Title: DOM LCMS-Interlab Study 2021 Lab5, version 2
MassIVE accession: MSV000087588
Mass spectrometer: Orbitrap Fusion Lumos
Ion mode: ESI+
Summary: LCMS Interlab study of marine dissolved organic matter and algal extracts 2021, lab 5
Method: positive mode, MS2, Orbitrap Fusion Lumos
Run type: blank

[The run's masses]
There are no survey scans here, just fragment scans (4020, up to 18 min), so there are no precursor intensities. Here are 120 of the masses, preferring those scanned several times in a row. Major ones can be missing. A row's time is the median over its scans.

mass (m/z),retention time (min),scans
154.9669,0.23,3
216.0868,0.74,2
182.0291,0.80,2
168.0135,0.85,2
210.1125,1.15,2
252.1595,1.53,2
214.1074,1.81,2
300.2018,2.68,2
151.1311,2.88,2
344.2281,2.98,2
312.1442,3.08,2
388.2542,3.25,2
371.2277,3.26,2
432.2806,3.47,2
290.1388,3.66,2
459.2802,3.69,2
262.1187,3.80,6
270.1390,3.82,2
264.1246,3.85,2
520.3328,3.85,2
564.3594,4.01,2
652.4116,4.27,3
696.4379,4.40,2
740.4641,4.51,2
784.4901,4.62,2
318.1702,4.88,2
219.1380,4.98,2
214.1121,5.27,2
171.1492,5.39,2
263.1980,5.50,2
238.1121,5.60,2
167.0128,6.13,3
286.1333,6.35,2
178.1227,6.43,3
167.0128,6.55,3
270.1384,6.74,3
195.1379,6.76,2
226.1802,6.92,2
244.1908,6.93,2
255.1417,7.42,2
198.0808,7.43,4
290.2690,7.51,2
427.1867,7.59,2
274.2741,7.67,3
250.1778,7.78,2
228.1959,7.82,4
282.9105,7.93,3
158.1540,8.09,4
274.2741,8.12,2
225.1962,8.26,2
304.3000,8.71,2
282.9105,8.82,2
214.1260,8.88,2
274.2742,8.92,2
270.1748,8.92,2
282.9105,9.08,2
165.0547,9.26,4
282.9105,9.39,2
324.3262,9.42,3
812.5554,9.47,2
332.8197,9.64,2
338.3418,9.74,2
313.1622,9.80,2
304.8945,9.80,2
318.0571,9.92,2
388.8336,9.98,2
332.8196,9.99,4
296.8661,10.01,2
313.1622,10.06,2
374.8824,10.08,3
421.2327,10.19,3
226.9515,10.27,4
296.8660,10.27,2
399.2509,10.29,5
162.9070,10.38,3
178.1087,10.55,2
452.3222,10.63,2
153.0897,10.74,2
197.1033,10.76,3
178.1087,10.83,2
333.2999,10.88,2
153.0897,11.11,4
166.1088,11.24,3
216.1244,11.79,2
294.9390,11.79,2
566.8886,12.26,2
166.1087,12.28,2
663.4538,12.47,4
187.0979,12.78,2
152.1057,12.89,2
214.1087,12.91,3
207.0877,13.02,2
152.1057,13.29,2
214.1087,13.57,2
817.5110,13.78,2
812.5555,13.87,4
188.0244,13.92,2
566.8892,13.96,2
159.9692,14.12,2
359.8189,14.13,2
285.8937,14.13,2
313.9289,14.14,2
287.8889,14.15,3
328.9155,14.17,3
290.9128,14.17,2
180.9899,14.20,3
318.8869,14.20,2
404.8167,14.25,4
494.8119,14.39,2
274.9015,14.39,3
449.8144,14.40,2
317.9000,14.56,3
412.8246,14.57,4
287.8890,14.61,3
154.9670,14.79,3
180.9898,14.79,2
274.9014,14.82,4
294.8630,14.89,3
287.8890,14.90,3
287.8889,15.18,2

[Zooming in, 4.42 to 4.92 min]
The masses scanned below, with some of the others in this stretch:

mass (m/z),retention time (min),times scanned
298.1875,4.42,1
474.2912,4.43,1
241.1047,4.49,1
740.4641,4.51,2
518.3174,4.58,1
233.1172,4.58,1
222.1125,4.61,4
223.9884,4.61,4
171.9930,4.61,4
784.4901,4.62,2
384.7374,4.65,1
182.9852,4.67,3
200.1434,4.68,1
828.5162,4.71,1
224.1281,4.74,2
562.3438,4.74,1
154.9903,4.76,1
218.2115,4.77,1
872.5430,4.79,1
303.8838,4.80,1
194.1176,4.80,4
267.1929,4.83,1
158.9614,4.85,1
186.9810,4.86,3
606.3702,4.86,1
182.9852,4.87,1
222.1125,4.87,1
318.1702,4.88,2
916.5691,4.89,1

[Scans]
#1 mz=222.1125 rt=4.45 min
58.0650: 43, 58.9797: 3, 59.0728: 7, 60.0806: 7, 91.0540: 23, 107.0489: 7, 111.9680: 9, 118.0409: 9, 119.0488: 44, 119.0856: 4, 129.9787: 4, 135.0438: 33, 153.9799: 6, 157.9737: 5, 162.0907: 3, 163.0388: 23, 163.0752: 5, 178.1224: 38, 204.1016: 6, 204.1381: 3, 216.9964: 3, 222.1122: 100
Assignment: The ion is C12H16NO3+.
Peak formulas, by exact mass: 222.1122 = C12H16NO3+ precursor | 204.1016 = C12H14NO2+ (H2O lost) | 178.1224 = C11H16NO+ (CO2 lost) | 163.0752 = C10H11O2+ (C2H5NO lost) | 163.0388 = C9H7O3+ (C3H9N lost) | 162.0907 = C10H12NO+ (C2H4O2 lost) | 135.0438 = C8H7O2+ (C4H9NO lost) | 119.0856 = C9H11+ | 119.0488 = C8H7O+ | 118.0409 = C8H6O+• | 107.0489 = C7H7O+ | 91.0540 = C7H7+ | 60.0806 = C3H10N+ | 58.0650 = C3H8N+

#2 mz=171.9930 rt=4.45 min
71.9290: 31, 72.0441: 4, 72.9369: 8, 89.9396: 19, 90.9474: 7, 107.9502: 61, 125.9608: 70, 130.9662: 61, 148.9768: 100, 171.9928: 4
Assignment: Reads as inorganic or metal-containing ion.

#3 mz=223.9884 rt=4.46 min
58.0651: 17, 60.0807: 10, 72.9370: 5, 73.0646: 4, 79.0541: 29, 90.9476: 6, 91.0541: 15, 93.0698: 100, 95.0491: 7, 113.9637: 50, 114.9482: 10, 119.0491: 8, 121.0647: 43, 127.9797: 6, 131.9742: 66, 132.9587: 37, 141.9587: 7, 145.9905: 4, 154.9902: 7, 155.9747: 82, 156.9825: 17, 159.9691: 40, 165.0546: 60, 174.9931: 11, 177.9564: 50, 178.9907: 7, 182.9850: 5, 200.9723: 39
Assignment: Reads as inorganic or metal-containing ion.

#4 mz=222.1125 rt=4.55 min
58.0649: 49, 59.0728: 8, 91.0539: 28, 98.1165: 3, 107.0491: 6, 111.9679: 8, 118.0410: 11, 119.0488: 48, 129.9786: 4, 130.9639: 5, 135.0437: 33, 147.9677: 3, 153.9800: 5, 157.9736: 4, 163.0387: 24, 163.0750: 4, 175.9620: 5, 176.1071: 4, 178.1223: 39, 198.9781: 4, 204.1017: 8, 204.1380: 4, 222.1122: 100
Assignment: The ion is C12H16NO3+.
Peak formulas, by exact mass: 222.1122 = C12H16NO3+ precursor | 204.1017 = C12H14NO2+ (H2O lost) | 178.1223 = C11H16NO+ (CO2 lost) | 176.1071 = C11H14NO+ (CH2O2 lost) | 163.0750 = C10H11O2+ (C2H5NO lost) | 163.0387 = C9H7O3+ (C3H9N lost) | 135.0437 = C8H7O2+ (C4H9NO lost) | 119.0488 = C8H7O+ | 118.0410 = C8H6O+• | 107.0491 = C7H7O+ | 91.0539 = C7H7+ | 58.0649 = C3H8N+

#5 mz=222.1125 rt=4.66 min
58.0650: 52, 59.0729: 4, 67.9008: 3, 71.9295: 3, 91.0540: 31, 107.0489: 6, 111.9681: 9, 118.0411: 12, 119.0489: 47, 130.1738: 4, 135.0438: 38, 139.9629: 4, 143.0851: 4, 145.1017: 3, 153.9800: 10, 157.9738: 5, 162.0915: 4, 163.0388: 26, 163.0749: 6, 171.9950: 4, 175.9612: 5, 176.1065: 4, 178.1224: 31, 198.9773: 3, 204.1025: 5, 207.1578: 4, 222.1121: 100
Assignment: The ion is C12H16NO3+.
Peak formulas, by exact mass: 222.1121 = C12H16NO3+ precursor | 178.1224 = C11H16NO+ (CO2 lost) | 176.1065 = C11H14NO+ (CH2O2 lost) | 163.0749 = C10H11O2+ (C2H5NO lost) | 163.0388 = C9H7O3+ (C3H9N lost) | 162.0915 = C10H12NO+ (C2H4O2 lost) | 145.1017 = C11H13+ (CH3NO3 lost) | 143.0851 = C11H11+ (CH5NO3 lost) | 135.0438 = C8H7O2+ (C4H9NO lost) | 119.0489 = C8H7O+ | 118.0411 = C8H6O+• | 107.0489 = C7H7O+ | 91.0540 = C7H7+ | 58.0650 = C3H8N+

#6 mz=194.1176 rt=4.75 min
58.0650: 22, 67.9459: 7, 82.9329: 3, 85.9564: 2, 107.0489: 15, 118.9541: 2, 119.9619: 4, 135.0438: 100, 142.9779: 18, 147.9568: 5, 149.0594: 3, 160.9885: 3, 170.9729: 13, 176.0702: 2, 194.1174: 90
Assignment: C11H16NO2+; most likely C11H16NO2 as [M]+. No structure assigned.
Candidates for C11H16NO2 [M]+, with the chance of each: (4-carboxyphenyl)methyl-trimethylazanium, C[N+](C)(C)Cc1ccc(C(=O)O)cc1 (55%) | (3-carboxyphenyl)methyl-trimethylazanium, C[N+](C)(C)Cc1cccc(C(=O)O)c1 (6%) | none of these (39%)
Peak formulas, by exact mass: 194.1174 = C11H16NO2+ precursor | 135.0438 = C8H7O2+ (C3H9N lost) | 107.0489 = C7H7O+ (C4H9NO lost) | 58.0650 = C3H8N+

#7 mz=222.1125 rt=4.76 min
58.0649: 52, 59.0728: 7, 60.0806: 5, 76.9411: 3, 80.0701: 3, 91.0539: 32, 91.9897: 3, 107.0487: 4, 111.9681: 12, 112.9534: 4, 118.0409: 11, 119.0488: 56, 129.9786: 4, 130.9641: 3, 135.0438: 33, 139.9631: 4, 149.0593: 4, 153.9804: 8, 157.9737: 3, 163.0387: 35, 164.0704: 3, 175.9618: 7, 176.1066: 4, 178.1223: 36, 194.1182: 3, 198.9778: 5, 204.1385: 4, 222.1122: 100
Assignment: The ion is C12H16NO3+.
Peak formulas, by exact mass: 222.1122 = C12H16NO3+ precursor | 178.1223 = C11H16NO+ (CO2 lost) | 176.1066 = C11H14NO+ (CH2O2 lost) | 164.0704 = C9H10NO2+ (C3H6O lost) | 163.0387 = C9H7O3+ (C3H9N lost) | 149.0593 = C9H9O2+ (C3H7NO lost) | 135.0438 = C8H7O2+ (C4H9NO lost) | 119.0488 = C8H7O+ | 118.0409 = C8H6O+• | 107.0487 = C7H7O+ | 91.0539 = C7H7+ | 60.0806 = C3H10N+ | 58.0649 = C3H8N+

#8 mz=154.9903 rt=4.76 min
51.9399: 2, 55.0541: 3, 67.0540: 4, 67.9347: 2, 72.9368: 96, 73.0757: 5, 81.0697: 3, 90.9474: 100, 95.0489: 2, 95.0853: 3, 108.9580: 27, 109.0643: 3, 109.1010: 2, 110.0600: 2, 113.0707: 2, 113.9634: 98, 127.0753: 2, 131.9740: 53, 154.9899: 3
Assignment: Reads as inorganic or metal-containing ion.

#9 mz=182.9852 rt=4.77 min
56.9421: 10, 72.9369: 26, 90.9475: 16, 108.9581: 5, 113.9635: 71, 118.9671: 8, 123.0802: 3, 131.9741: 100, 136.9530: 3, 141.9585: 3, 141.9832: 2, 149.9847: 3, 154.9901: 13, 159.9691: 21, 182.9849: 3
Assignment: Reads as inorganic or metal-containing ion.

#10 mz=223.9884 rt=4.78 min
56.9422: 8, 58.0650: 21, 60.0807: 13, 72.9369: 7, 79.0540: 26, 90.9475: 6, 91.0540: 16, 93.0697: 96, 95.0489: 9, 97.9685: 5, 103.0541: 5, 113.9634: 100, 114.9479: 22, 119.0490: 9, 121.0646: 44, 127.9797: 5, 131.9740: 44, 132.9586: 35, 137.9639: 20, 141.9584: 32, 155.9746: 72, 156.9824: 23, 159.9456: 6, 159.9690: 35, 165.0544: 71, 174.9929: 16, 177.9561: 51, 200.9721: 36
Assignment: Reads as inorganic or metal-containing ion.

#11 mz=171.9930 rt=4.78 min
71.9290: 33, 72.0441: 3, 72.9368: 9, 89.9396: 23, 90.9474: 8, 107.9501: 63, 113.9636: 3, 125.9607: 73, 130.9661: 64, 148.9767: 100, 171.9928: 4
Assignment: Reads as inorganic or metal-containing ion.

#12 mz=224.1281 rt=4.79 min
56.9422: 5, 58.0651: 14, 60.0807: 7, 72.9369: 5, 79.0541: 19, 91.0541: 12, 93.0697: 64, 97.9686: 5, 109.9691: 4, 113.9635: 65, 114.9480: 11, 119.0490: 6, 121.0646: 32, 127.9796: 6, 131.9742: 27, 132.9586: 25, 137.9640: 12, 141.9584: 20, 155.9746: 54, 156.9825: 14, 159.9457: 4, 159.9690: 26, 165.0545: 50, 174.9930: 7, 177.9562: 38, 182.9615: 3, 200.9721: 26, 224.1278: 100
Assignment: Tentative composition C12H18NO3+. Some main peaks are unassigned, so the spectrum may be mixed.

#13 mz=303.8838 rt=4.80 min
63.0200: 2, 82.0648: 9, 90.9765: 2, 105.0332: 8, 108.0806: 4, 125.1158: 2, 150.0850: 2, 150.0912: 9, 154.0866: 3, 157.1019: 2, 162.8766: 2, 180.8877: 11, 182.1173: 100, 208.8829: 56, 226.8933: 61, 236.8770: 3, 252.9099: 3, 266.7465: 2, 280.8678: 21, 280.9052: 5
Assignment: Reads as inorganic or metal-containing ion. This scan alone may not settle the call.

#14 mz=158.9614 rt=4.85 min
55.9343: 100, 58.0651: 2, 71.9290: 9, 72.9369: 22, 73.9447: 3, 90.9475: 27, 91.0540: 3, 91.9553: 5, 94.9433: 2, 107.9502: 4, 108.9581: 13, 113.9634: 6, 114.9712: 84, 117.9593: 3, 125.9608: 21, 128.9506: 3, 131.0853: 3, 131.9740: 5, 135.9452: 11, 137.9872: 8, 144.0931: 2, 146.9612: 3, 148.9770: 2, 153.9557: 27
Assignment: Reads as salt cluster ion.

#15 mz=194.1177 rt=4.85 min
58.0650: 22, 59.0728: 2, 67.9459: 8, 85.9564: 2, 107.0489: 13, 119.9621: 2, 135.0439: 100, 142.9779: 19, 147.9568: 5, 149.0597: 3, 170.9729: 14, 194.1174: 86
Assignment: The ion is C11H16NO2+. This scan alone may not settle the call.
Peak formulas, by exact mass: 194.1174 = C11H16NO2+ precursor | 135.0439 = C8H7O2+ (C3H9N lost) | 107.0489 = C7H7O+ (C4H9NO lost) | 58.0650 = C3H8N+

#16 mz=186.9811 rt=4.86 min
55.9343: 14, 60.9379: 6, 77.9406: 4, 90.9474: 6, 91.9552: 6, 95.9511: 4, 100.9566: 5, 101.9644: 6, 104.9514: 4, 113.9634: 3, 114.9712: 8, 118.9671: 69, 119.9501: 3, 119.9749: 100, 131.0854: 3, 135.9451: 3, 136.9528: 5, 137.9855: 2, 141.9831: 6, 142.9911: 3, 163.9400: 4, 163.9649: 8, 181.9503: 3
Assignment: Reads as inorganic or metal-containing ion.

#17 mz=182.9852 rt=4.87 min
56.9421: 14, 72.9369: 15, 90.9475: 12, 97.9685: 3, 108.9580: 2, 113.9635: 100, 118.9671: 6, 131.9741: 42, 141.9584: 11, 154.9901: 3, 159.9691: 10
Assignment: Reads as inorganic or metal-containing ion.

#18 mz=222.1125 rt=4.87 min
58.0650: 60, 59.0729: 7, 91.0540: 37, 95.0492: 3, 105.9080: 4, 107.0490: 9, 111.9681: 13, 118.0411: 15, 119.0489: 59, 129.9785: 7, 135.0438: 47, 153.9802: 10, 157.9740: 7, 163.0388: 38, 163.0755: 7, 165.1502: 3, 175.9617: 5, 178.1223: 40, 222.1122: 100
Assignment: The ion is C12H16NO3+.
Peak formulas, by exact mass: 222.1122 = C12H16NO3+ precursor | 178.1223 = C11H16NO+ (CO2 lost) | 163.0755 = C10H11O2+ (C2H5NO lost) | 163.0388 = C9H7O3+ (C3H9N lost) | 135.0438 = C8H7O2+ (C4H9NO lost) | 119.0489 = C8H7O+ | 118.0411 = C8H6O+• | 107.0490 = C7H7O+ | 95.0492 = C6H7O+ | 91.0540 = C7H7+ | 58.0650 = C3H8N+

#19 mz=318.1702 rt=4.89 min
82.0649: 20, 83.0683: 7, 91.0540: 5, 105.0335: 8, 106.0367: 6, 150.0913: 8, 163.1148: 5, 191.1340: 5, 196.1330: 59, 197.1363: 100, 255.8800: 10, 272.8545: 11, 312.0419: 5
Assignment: The ion is C18H24NO4+. Some main peaks are unassigned, so the spectrum may be mixed.

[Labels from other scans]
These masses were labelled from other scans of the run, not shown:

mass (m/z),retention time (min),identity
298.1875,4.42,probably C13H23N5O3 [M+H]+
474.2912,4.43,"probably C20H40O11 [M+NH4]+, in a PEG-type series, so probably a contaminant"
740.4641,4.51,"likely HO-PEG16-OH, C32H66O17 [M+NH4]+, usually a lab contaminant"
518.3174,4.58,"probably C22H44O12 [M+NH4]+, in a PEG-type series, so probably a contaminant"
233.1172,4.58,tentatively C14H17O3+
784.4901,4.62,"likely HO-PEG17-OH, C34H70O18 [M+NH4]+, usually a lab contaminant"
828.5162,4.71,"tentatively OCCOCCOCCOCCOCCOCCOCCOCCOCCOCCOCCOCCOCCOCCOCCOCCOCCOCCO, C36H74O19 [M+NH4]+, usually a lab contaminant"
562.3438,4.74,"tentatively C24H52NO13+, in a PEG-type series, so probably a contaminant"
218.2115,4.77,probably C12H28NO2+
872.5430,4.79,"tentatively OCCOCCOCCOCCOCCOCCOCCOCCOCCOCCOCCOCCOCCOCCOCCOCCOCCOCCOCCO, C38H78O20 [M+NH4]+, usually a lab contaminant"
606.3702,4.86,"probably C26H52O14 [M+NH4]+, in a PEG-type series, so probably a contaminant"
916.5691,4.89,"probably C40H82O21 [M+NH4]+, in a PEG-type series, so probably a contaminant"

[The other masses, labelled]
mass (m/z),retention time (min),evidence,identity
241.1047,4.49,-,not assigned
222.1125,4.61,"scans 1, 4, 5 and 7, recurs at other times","C12H16NO3+ (perhaps background, or a peak's tail)"
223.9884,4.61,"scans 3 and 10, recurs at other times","probably an inorganic or metal-containing ion (perhaps background, or a peak's tail)"
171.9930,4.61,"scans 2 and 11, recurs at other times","probably an inorganic or metal-containing ion (perhaps background, or a peak's tail)"
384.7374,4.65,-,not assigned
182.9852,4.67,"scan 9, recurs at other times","probably an inorganic or metal-containing ion (perhaps background, or a peak's tail)"
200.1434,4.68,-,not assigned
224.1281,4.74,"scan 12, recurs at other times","tentatively C12H18NO3+ (the spectrum may be mixed) (perhaps background, or a peak's tail)"
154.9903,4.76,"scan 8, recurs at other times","probably an inorganic or metal-containing ion (perhaps background, or a peak's tail)"
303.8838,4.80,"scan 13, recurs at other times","probably an inorganic or metal-containing ion (perhaps background, or a peak's tail)"
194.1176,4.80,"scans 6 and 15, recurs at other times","probably C11H16NO2 [M]+ (perhaps background, or a peak's tail)"
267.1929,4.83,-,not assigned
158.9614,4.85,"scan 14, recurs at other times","probably a salt cluster ion (perhaps background, or a peak's tail)"
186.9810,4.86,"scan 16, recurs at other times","probably an inorganic or metal-containing ion (perhaps background, or a peak's tail)"
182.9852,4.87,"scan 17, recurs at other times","probably an inorganic or metal-containing ion (perhaps background, or a peak's tail)"
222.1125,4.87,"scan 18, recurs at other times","C12H16NO3+ (perhaps background, or a peak's tail)"
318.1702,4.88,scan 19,probably C18H24NO4+ (the spectrum may be mixed)